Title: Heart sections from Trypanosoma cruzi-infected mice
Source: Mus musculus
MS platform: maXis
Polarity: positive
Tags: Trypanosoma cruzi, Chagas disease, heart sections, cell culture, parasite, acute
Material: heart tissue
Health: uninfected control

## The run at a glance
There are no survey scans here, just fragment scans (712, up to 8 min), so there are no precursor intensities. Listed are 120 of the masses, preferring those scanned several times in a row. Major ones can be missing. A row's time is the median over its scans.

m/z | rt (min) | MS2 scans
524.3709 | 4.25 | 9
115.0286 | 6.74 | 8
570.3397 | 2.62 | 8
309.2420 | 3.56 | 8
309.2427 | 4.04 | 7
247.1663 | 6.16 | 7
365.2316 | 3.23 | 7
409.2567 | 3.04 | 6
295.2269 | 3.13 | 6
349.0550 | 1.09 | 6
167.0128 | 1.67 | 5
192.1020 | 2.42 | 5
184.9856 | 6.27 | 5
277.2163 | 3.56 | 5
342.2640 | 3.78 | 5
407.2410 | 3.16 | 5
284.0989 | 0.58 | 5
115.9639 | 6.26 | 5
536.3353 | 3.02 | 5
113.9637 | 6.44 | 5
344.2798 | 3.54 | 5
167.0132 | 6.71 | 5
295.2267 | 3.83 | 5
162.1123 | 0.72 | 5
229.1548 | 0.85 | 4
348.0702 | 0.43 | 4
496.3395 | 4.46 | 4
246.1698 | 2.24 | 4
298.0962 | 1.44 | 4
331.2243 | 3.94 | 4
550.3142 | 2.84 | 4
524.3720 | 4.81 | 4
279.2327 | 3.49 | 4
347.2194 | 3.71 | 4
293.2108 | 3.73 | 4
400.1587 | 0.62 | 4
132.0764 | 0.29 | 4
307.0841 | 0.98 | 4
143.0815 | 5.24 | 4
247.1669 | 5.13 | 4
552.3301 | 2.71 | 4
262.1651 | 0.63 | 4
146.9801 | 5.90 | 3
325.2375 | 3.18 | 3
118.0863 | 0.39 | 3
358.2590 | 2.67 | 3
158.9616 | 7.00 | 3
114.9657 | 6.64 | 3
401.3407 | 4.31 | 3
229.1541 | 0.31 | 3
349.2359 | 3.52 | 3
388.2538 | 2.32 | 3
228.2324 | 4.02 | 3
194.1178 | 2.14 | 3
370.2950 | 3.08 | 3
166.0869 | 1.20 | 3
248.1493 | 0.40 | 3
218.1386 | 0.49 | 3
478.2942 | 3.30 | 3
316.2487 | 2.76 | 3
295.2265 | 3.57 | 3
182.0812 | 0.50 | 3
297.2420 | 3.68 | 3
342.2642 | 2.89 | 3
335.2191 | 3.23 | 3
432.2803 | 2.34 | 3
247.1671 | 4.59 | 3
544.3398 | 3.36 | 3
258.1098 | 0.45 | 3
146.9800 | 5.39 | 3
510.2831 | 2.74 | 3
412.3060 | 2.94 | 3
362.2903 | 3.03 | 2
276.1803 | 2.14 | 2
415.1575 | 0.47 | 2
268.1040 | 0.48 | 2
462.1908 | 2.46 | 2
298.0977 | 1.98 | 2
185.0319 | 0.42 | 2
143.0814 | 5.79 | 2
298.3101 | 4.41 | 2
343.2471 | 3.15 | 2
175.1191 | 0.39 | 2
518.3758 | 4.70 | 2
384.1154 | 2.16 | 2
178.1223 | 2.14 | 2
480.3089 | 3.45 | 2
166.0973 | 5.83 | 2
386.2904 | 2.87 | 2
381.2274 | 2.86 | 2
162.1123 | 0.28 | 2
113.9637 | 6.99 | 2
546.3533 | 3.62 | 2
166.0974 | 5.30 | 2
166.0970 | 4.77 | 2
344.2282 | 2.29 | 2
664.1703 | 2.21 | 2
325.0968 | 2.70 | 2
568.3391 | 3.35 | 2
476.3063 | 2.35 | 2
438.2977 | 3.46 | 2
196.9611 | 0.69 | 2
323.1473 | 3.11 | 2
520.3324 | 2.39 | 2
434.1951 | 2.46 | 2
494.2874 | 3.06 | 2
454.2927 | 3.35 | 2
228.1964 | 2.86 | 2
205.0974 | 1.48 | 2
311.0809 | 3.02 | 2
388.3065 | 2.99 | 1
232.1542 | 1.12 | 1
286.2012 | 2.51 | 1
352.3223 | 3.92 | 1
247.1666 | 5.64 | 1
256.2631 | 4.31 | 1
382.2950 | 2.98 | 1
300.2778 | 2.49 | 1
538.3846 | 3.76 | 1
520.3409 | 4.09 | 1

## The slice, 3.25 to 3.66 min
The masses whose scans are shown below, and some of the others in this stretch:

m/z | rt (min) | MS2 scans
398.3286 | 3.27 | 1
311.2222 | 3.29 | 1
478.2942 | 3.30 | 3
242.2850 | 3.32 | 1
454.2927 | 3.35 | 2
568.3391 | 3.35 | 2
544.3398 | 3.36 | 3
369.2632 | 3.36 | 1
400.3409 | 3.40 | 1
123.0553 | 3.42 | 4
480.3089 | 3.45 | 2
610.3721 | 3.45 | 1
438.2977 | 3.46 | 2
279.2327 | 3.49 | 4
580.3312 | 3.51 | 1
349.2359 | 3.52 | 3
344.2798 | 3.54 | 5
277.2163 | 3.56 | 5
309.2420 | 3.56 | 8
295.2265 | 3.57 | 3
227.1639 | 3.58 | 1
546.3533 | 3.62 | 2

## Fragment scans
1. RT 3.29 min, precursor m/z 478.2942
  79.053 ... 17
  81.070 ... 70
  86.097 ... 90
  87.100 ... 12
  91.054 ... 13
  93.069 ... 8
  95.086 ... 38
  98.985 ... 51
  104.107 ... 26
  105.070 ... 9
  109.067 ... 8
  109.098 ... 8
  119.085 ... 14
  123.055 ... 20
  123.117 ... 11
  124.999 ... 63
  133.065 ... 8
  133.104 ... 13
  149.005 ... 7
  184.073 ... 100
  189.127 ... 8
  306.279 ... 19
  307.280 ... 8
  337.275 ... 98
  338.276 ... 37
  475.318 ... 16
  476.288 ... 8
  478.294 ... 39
Composition C23H45NO7P+; not identified further. Confidence 1.00. Class: Glycerophospholipids.
Peak formulas, by exact mass: 79.053 = C6H7+; 81.070 = C6H9+; 86.097 = C5H12N+; 91.054 = C7H7+; 93.069 = C7H9+; 98.985 = H4O4P+; 104.107 = C5H14NO+; 105.070 = C8H9+; 119.085 = C9H11+; 123.117 = C9H15+; 124.999 = C2H6O4P+; 133.065 = C9H9O+; 184.073 = C5H15NO4P+; 189.127 = C13H17O+; 306.279 = C20H36NO+ (loss of C3H9O6P)

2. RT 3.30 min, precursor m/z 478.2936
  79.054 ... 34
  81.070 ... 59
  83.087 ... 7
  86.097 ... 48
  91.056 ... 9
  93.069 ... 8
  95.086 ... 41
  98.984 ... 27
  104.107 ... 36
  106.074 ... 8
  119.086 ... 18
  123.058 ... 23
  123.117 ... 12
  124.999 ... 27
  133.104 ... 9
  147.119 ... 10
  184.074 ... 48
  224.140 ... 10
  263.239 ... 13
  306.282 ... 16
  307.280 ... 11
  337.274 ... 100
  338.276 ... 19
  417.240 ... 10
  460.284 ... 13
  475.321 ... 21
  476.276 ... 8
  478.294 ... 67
Composition C23H45NO7P+; not identified further. Confidence 1.00. Class: Glycerophospholipids.
Peak formulas, by exact mass: 79.054 = C6H7+; 81.070 = C6H9+; 86.097 = C5H12N+; 93.069 = C7H9+; 95.086 = C7H11+; 98.984 = H4O4P+; 104.107 = C5H14NO+; 119.086 = C9H11+; 123.117 = C9H15+; 124.999 = C2H6O4P+; 224.140 = C9H23NO3P+; 337.274 = C21H37O3+ (loss of C2H8NO4P); 417.240 = C21H38O6P+ (loss of C2H7NO); 460.284 = C23H43NO6P+ (loss of H2O); 478.294 = precursor

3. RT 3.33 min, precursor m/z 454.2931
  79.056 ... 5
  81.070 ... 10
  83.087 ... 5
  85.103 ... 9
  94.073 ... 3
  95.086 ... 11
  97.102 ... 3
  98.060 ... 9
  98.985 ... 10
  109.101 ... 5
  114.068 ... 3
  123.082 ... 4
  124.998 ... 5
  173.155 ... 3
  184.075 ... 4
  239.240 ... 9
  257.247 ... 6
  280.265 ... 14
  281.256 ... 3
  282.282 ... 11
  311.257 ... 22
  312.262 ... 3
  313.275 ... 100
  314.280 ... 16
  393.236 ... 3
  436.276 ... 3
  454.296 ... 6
LPE 16:0, C21H44NO7P, [M+H]+; lysophosphatidylethanolamine by its class-specific fragments.
Peak formulas, by exact mass: 81.070 = C6H9+; 95.086 = C7H11+; 98.060 = C5H8NO+; 98.985 = H4O4P+; 109.101 = C8H13+; 257.247 = C16H33O2+ (loss of C5H12NO5P); 311.257 = C19H35O3+; 313.275 = C19H37O3+ (loss of C2H8NO4P); 454.296 = precursor

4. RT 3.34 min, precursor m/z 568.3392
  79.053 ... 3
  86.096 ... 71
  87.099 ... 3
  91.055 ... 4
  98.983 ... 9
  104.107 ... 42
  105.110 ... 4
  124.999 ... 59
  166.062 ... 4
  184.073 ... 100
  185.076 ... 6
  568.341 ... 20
LPC 22:6, C30H50NO7P, [M+H]+; lysophosphatidylcholine by its class-specific fragments. Double-bond position and branching are not determined.
Peak formulas, by exact mass: 86.096 = C5H12N+; 98.983 = H4O4P+; 104.107 = C5H14NO+; 124.999 = C2H6O4P+; 184.073 = C5H15NO4P+; 568.341 = precursor

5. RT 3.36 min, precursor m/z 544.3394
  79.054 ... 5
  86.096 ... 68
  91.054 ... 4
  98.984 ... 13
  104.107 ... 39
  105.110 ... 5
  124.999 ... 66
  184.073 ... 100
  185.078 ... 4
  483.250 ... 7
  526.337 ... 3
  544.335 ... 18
LPC 20:4, C28H50NO7P, [M+H]+; lysophosphatidylcholine by its class-specific fragments. The chain is known only by its carbons and double bonds.
Peak formulas, by exact mass: 79.054 = C6H7+; 86.096 = C5H12N+; 98.984 = H4O4P+; 104.107 = C5H14NO+; 124.999 = C2H6O4P+; 184.073 = C5H15NO4P+; 544.335 = precursor

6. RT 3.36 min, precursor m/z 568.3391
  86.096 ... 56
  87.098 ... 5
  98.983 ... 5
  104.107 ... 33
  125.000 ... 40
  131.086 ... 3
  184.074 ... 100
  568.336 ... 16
Lipid: LPC 22:6 (C30H50NO7P, [M+H]+). Double-bond position and branching are not determined.
Peak formulas, by exact mass: 86.096 = C5H12N+; 98.983 = H4O4P+; 104.107 = C5H14NO+; 125.000 = C2H6O4P+; 184.074 = C5H15NO4P+; 568.336 = precursor

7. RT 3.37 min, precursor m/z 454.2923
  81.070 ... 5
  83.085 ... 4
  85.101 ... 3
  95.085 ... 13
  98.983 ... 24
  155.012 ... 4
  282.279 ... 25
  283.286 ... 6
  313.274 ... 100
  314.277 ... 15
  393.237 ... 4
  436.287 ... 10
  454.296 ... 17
[M+H]+ of LPE 16:0, C21H44NO7P (rule-based lipid annotation).
Peak formulas, by exact mass: 81.070 = C6H9+; 95.085 = C7H11+; 98.983 = H4O4P+; 282.279 = C18H36NO+ (loss of C3H9O6P); 313.274 = C19H37O3+ (loss of C2H8NO4P); 454.296 = precursor

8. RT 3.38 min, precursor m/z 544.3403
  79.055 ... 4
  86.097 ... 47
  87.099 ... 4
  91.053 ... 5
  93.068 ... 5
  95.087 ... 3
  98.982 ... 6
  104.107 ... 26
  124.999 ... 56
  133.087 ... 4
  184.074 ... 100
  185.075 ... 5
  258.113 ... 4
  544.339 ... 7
lysophosphatidylcholine; LPC 20:4; C28H50NO7P; [M+H]+.
Peak formulas, by exact mass: 86.097 = C5H12N+; 104.107 = C5H14NO+; 124.999 = C2H6O4P+; 184.074 = C5H15NO4P+; 258.113 = C15H16NO3+; 544.339 = precursor

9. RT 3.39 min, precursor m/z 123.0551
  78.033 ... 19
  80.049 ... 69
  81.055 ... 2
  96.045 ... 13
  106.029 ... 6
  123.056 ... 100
Composition C6H7N2O+; not identified further. Confidence 1.00. Class: Pyridines and derivatives.
Peak formulas, by exact mass: 78.033 = C5H4N+ (loss of CH3NO); 80.049 = C5H6N+ (loss of HNCO); 96.045 = C5H6NO+ (loss of HCN); 106.029 = C6H4NO+ (loss of NH3); 123.056 = precursor

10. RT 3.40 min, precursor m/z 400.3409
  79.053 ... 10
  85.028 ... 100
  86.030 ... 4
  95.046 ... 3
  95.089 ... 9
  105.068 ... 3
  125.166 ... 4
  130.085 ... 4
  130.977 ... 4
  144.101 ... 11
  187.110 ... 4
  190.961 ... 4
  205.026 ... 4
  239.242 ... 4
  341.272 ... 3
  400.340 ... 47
Composition C23H46NO4+; not identified further. Confidence 0.99. Class: Fatty Acyls.
Peak formulas, by exact mass: 85.028 = C4H5O2+; 144.101 = C7H14NO2+; 400.340 = precursor

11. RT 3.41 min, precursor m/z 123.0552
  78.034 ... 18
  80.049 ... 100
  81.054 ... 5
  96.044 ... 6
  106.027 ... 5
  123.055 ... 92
[M+H]+ of C6H6N2O: Nicotinamide, NC(=O)c1cccnc1. Confidence 0.90. Class: Pyridines and derivatives.
Ranked candidates for C6H6N2O [M+H]+: Nicotinamide, NC(=O)c1cccnc1 0.90; none of these 0.10
Peak formulas, by exact mass: 78.034 = C5H4N+ (loss of CH3NO); 80.049 = C5H6N+ (loss of HNCO); 96.044 = C5H6NO+ (loss of HCN); 123.055 = precursor

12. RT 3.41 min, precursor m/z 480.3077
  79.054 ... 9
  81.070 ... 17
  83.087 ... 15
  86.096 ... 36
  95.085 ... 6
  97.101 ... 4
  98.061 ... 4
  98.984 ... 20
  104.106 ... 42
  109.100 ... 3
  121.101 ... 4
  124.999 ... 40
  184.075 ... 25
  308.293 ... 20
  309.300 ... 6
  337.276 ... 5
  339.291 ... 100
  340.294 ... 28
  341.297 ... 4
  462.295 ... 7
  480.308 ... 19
Composition C23H47NO7P+; not identified further. Confidence 1.00. Class: Glycerophospholipids.
Peak formulas, by exact mass: 79.054 = C6H7+; 81.070 = C6H9+; 86.096 = C5H12N+; 95.085 = C7H11+; 98.984 = H4O4P+; 104.106 = C5H14NO+; 121.101 = C9H13+; 124.999 = C2H6O4P+; 308.293 = C20H38NO+ (loss of C3H9O6P); 339.291 = C21H39O3+ (loss of C2H8NO4P); 462.295 = C23H45NO6P+ (loss of H2O); 480.308 = precursor

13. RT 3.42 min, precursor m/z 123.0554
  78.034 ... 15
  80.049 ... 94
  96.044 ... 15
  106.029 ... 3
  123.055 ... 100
[M+H]+ of C6H6N2O: Nicotinamide, NC(=O)c1cccnc1. Confidence 0.90. Class: Pyridines and derivatives.
Ranked candidates for C6H6N2O [M+H]+: Nicotinamide, NC(=O)c1cccnc1 0.90; none of these 0.10
Peak formulas, by exact mass: 78.034 = C5H4N+ (loss of CH3NO); 80.049 = C5H6N+ (loss of HNCO); 96.044 = C5H6NO+ (loss of HCN); 123.055 = precursor

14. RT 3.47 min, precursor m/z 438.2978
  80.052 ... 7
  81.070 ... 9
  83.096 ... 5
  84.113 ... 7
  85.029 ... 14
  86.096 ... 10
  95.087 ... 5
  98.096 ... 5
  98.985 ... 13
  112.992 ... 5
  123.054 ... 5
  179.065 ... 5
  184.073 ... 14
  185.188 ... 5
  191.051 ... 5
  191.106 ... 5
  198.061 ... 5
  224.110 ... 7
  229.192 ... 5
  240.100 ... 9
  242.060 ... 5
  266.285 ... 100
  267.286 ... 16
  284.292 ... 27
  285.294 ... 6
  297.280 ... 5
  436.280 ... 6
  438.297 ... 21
Composition C21H45NO6P+; not identified further. Confidence 0.97. Class: Glycerophospholipids.
Peak formulas, by exact mass: 81.070 = C6H9+; 85.029 = C4H5O2+; 86.096 = C5H12N+; 98.096 = C6H12N+; 98.985 = H4O4P+; 184.073 = C5H15NO4P+; 191.106 = C12H15O2+; 266.285 = C18H36N+ (loss of C3H9O6P); 438.297 = precursor

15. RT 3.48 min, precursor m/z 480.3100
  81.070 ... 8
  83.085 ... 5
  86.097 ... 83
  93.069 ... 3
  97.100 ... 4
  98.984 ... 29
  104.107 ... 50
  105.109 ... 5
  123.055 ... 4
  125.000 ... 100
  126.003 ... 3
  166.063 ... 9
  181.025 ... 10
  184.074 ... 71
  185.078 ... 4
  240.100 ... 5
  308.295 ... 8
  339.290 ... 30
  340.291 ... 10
Composition C23H47NO7P+; not identified further. Confidence 1.00. Class: Glycerophospholipids.
Peak formulas, by exact mass: 81.070 = C6H9+; 83.085 = C6H11+; 86.097 = C5H12N+; 98.984 = H4O4P+; 104.107 = C5H14NO+; 125.000 = C2H6O4P+; 166.063 = C5H13NO3P+; 181.025 = C5H10O5P+; 184.074 = C5H15NO4P+; 240.100 = C8H19NO5P+; 308.295 = C20H38NO+ (loss of C3H9O6P); 339.290 = C21H39O3+ (loss of C2H8NO4P)

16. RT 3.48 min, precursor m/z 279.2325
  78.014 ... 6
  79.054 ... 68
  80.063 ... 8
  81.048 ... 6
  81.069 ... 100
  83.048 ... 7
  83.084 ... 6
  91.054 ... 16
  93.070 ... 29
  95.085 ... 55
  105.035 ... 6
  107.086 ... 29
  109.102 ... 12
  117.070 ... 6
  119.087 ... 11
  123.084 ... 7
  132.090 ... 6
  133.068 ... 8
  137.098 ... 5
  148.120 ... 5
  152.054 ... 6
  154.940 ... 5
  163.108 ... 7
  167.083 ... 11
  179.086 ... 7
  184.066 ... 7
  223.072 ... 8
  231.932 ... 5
Composition C18H31O2+; not identified further. Confidence 1.00.
Peak formulas, by exact mass: 79.054 = C6H7+; 81.069 = C6H9+ (loss of C12H22O2); 83.048 = C5H7O+ (loss of C13H24O); 91.054 = C7H7+ (loss of C11H24O2); 93.070 = C7H9+ (loss of C11H22O2); 95.085 = C7H11+ (loss of C11H20O2); 107.086 = C8H11+ (loss of C10H20O2); 117.070 = C9H9+

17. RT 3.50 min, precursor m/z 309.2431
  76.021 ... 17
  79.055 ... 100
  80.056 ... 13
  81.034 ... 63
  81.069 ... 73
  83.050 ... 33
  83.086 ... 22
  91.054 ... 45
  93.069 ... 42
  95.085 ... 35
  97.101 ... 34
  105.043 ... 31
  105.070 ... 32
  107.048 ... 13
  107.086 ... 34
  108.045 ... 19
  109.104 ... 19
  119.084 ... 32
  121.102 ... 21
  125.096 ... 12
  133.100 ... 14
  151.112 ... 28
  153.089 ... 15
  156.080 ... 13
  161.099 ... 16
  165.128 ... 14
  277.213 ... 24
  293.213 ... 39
Composition C19H33O3+; not identified further. Confidence 1.00. Class: Fatty Acyls.
Peak formulas, by exact mass: 79.055 = C6H7+; 81.034 = C5H5O+; 81.069 = C6H9+; 83.050 = C5H7O+; 83.086 = C6H11+; 91.054 = C7H7+; 95.085 = C7H11+; 97.101 = C7H13+; 105.070 = C8H9+; 107.048 = C7H7O+; 125.096 = C8H13O+ (loss of C11H20O2); 151.112 = C10H15O+ (loss of C9H18O2); 165.128 = C11H17O+ (loss of C8H16O2)

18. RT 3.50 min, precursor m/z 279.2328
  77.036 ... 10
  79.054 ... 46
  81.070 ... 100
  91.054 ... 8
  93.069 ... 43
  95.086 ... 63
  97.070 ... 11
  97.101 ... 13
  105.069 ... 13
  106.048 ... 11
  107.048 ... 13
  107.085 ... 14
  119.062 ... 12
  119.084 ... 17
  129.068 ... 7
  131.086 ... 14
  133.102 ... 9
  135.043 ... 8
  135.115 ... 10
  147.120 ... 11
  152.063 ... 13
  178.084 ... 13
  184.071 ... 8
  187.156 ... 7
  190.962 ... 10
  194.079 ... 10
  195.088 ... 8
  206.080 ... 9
Composition C18H31O2+; not identified further. Confidence 1.00.
Peak formulas, by exact mass: 79.054 = C6H7+; 81.070 = C6H9+ (loss of C12H22O2); 91.054 = C7H7+ (loss of C11H24O2); 93.069 = C7H9+ (loss of C11H22O2); 95.086 = C7H11+ (loss of C11H20O2); 97.101 = C7H13+ (loss of C11H18O2); 105.069 = C8H9+ (loss of C10H22O2); 107.048 = C7H7O+ (loss of C11H24O); 107.085 = C8H11+ (loss of C10H20O2); 131.086 = C10H11+

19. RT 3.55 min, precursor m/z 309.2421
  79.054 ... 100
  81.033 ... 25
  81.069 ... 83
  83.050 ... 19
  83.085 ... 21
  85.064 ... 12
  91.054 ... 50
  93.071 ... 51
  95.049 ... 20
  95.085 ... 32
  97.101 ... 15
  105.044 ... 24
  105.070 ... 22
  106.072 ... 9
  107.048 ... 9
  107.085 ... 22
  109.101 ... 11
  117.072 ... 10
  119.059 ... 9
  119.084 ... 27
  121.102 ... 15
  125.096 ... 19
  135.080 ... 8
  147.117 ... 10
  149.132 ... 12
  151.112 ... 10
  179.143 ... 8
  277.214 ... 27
Level 3: related to the [M+H-H2O]+ ion of a known compound, C=CCCCCCCCCCC=CC(O)CC(O)CO, with +C2H2O (+42.0106 Da). Ion formula C19H33O3+. The formula is firmer than the structure.
Peak formulas, by exact mass: 79.054 = C6H7+; 81.069 = C6H9+; 83.085 = C6H11+; 85.064 = C5H9O+; 91.054 = C7H7+; 93.071 = C7H9+; 95.049 = C6H7O+; 95.085 = C7H11+; 97.101 = C7H13+; 105.070 = C8H9+; 107.085 = C8H11+; 109.101 = C8H13+; 125.096 = C8H13O+ (loss of C11H20O2); 135.080 = C9H11O+ (loss of C10H22O2); 147.117 = C11H15+ (loss of C8H18O3); 149.132 = C11H17+ (loss of C8H16O3); 151.112 = C10H15O+ (loss of C9H18O2); 179.143 = C12H19O+ (loss of C7H14O2)

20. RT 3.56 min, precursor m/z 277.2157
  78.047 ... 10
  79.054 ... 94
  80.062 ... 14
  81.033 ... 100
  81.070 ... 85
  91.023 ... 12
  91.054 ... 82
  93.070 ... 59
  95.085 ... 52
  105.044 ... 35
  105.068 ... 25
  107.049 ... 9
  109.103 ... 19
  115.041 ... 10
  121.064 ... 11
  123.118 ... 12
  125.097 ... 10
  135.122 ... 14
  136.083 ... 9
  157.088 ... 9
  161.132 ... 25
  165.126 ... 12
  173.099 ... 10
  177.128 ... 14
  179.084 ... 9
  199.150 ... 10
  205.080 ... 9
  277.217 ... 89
Composition C18H29O2+; not identified further. Confidence 1.00.
Peak formulas, by exact mass: 79.054 = C6H7+ (loss of C12H22O2); 81.033 = C5H5O+ (loss of C13H24O); 81.070 = C6H9+ (loss of C12H20O2); 91.054 = C7H7+ (loss of C11H22O2); 93.070 = C7H9+ (loss of C11H20O2); 95.085 = C7H11+ (loss of C11H18O2); 121.064 = C8H9O+ (loss of C10H20O); 161.132 = C12H17+ (loss of C6H12O2); 177.128 = C12H17O+ (loss of C6H12O); 277.217 = precursor

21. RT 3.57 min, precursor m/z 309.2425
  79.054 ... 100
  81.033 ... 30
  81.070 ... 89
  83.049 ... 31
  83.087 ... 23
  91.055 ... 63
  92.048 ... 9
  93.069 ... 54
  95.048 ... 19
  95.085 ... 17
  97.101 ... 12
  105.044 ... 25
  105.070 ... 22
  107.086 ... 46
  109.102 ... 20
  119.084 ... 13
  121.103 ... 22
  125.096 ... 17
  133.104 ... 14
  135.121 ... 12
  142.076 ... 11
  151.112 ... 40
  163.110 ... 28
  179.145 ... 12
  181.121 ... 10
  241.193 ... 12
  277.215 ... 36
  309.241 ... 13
Composition C19H33O3+; not identified further. Confidence 1.00. Class: Fatty Acyls.
Peak formulas, by exact mass: 79.054 = C6H7+; 81.033 = C5H5O+; 81.070 = C6H9+; 83.049 = C5H7O+; 91.055 = C7H7+; 93.069 = C7H9+; 95.085 = C7H11+; 97.101 = C7H13+; 105.070 = C8H9+; 107.086 = C8H11+; 125.096 = C8H13O+ (loss of C11H20O2); 151.112 = C10H15O+ (loss of C9H18O2); 241.193 = C18H25+; 277.215 = C18H29O2+ (loss of CH4O); 309.241 = precursor

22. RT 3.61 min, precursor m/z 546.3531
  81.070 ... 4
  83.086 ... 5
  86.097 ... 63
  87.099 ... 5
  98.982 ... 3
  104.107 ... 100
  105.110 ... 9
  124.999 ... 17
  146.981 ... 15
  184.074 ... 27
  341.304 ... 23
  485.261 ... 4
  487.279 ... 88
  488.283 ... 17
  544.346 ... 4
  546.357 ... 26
C26H54NO7P, [M+Na]+: LPC 18:0 or an isomer (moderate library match). (lysophosphatidylcholine).
Peak formulas, by exact mass: 83.086 = C6H11+; 86.097 = C5H12N+; 104.107 = C5H14NO+; 146.981 = C2H5NaO4P+; 341.304 = C21H41O3+; 487.279 = C23H45NaO7P+ (loss of C3H9N); 546.357 = precursor

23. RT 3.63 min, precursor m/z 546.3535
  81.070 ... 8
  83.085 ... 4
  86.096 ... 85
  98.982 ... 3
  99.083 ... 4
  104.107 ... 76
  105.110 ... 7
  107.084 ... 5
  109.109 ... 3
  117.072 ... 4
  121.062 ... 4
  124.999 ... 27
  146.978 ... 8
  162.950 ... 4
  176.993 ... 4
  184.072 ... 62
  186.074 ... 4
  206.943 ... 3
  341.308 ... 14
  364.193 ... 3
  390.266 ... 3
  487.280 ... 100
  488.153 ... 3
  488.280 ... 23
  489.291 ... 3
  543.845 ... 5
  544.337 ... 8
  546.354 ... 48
Tentative: LPC 18:0 (C26H54NO7P, [M+Na]+). Branching and the place of the chain on the backbone are not determined. Belongs to lysophosphatidylcholine.
Peak formulas, by exact mass: 83.085 = C6H11+; 86.096 = C5H12N+; 104.107 = C5H14NO+; 341.308 = C24H39N+•; 487.280 = C23H45NaO7P+ (loss of C3H9N); 546.354 = precursor

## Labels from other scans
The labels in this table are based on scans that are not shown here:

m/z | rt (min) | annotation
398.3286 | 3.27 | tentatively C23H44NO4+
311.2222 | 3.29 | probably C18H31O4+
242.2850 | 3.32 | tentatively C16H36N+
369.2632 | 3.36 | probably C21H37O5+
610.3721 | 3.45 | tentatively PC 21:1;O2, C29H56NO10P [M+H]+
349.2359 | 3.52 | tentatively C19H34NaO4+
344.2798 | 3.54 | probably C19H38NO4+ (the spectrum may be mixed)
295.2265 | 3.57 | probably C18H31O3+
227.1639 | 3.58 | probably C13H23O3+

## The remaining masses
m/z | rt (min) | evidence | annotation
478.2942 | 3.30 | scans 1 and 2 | C23H45NO7P+
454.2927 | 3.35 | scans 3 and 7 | LPE 16:0, C21H44NO7P [M+H]+
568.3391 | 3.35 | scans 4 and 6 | LPC 22:6, C30H50NO7P [M+H]+
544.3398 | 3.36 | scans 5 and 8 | LPC 20:4, C28H50NO7P [M+H]+
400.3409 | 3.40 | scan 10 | C23H46NO4+
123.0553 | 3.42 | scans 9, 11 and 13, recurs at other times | Nicotinamide, C6H6N2O [M+H]+ (perhaps background, or a peak's tail)
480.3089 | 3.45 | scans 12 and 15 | C23H47NO7P+
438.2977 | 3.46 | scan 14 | C21H45NO6P+
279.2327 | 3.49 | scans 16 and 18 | C18H31O2+
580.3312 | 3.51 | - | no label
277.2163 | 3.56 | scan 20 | C18H29O2+
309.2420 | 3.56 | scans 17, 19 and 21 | C19H33O3+
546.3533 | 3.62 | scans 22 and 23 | tentatively LPC 18:0 or an isomer, C26H54NO7P [M+Na]+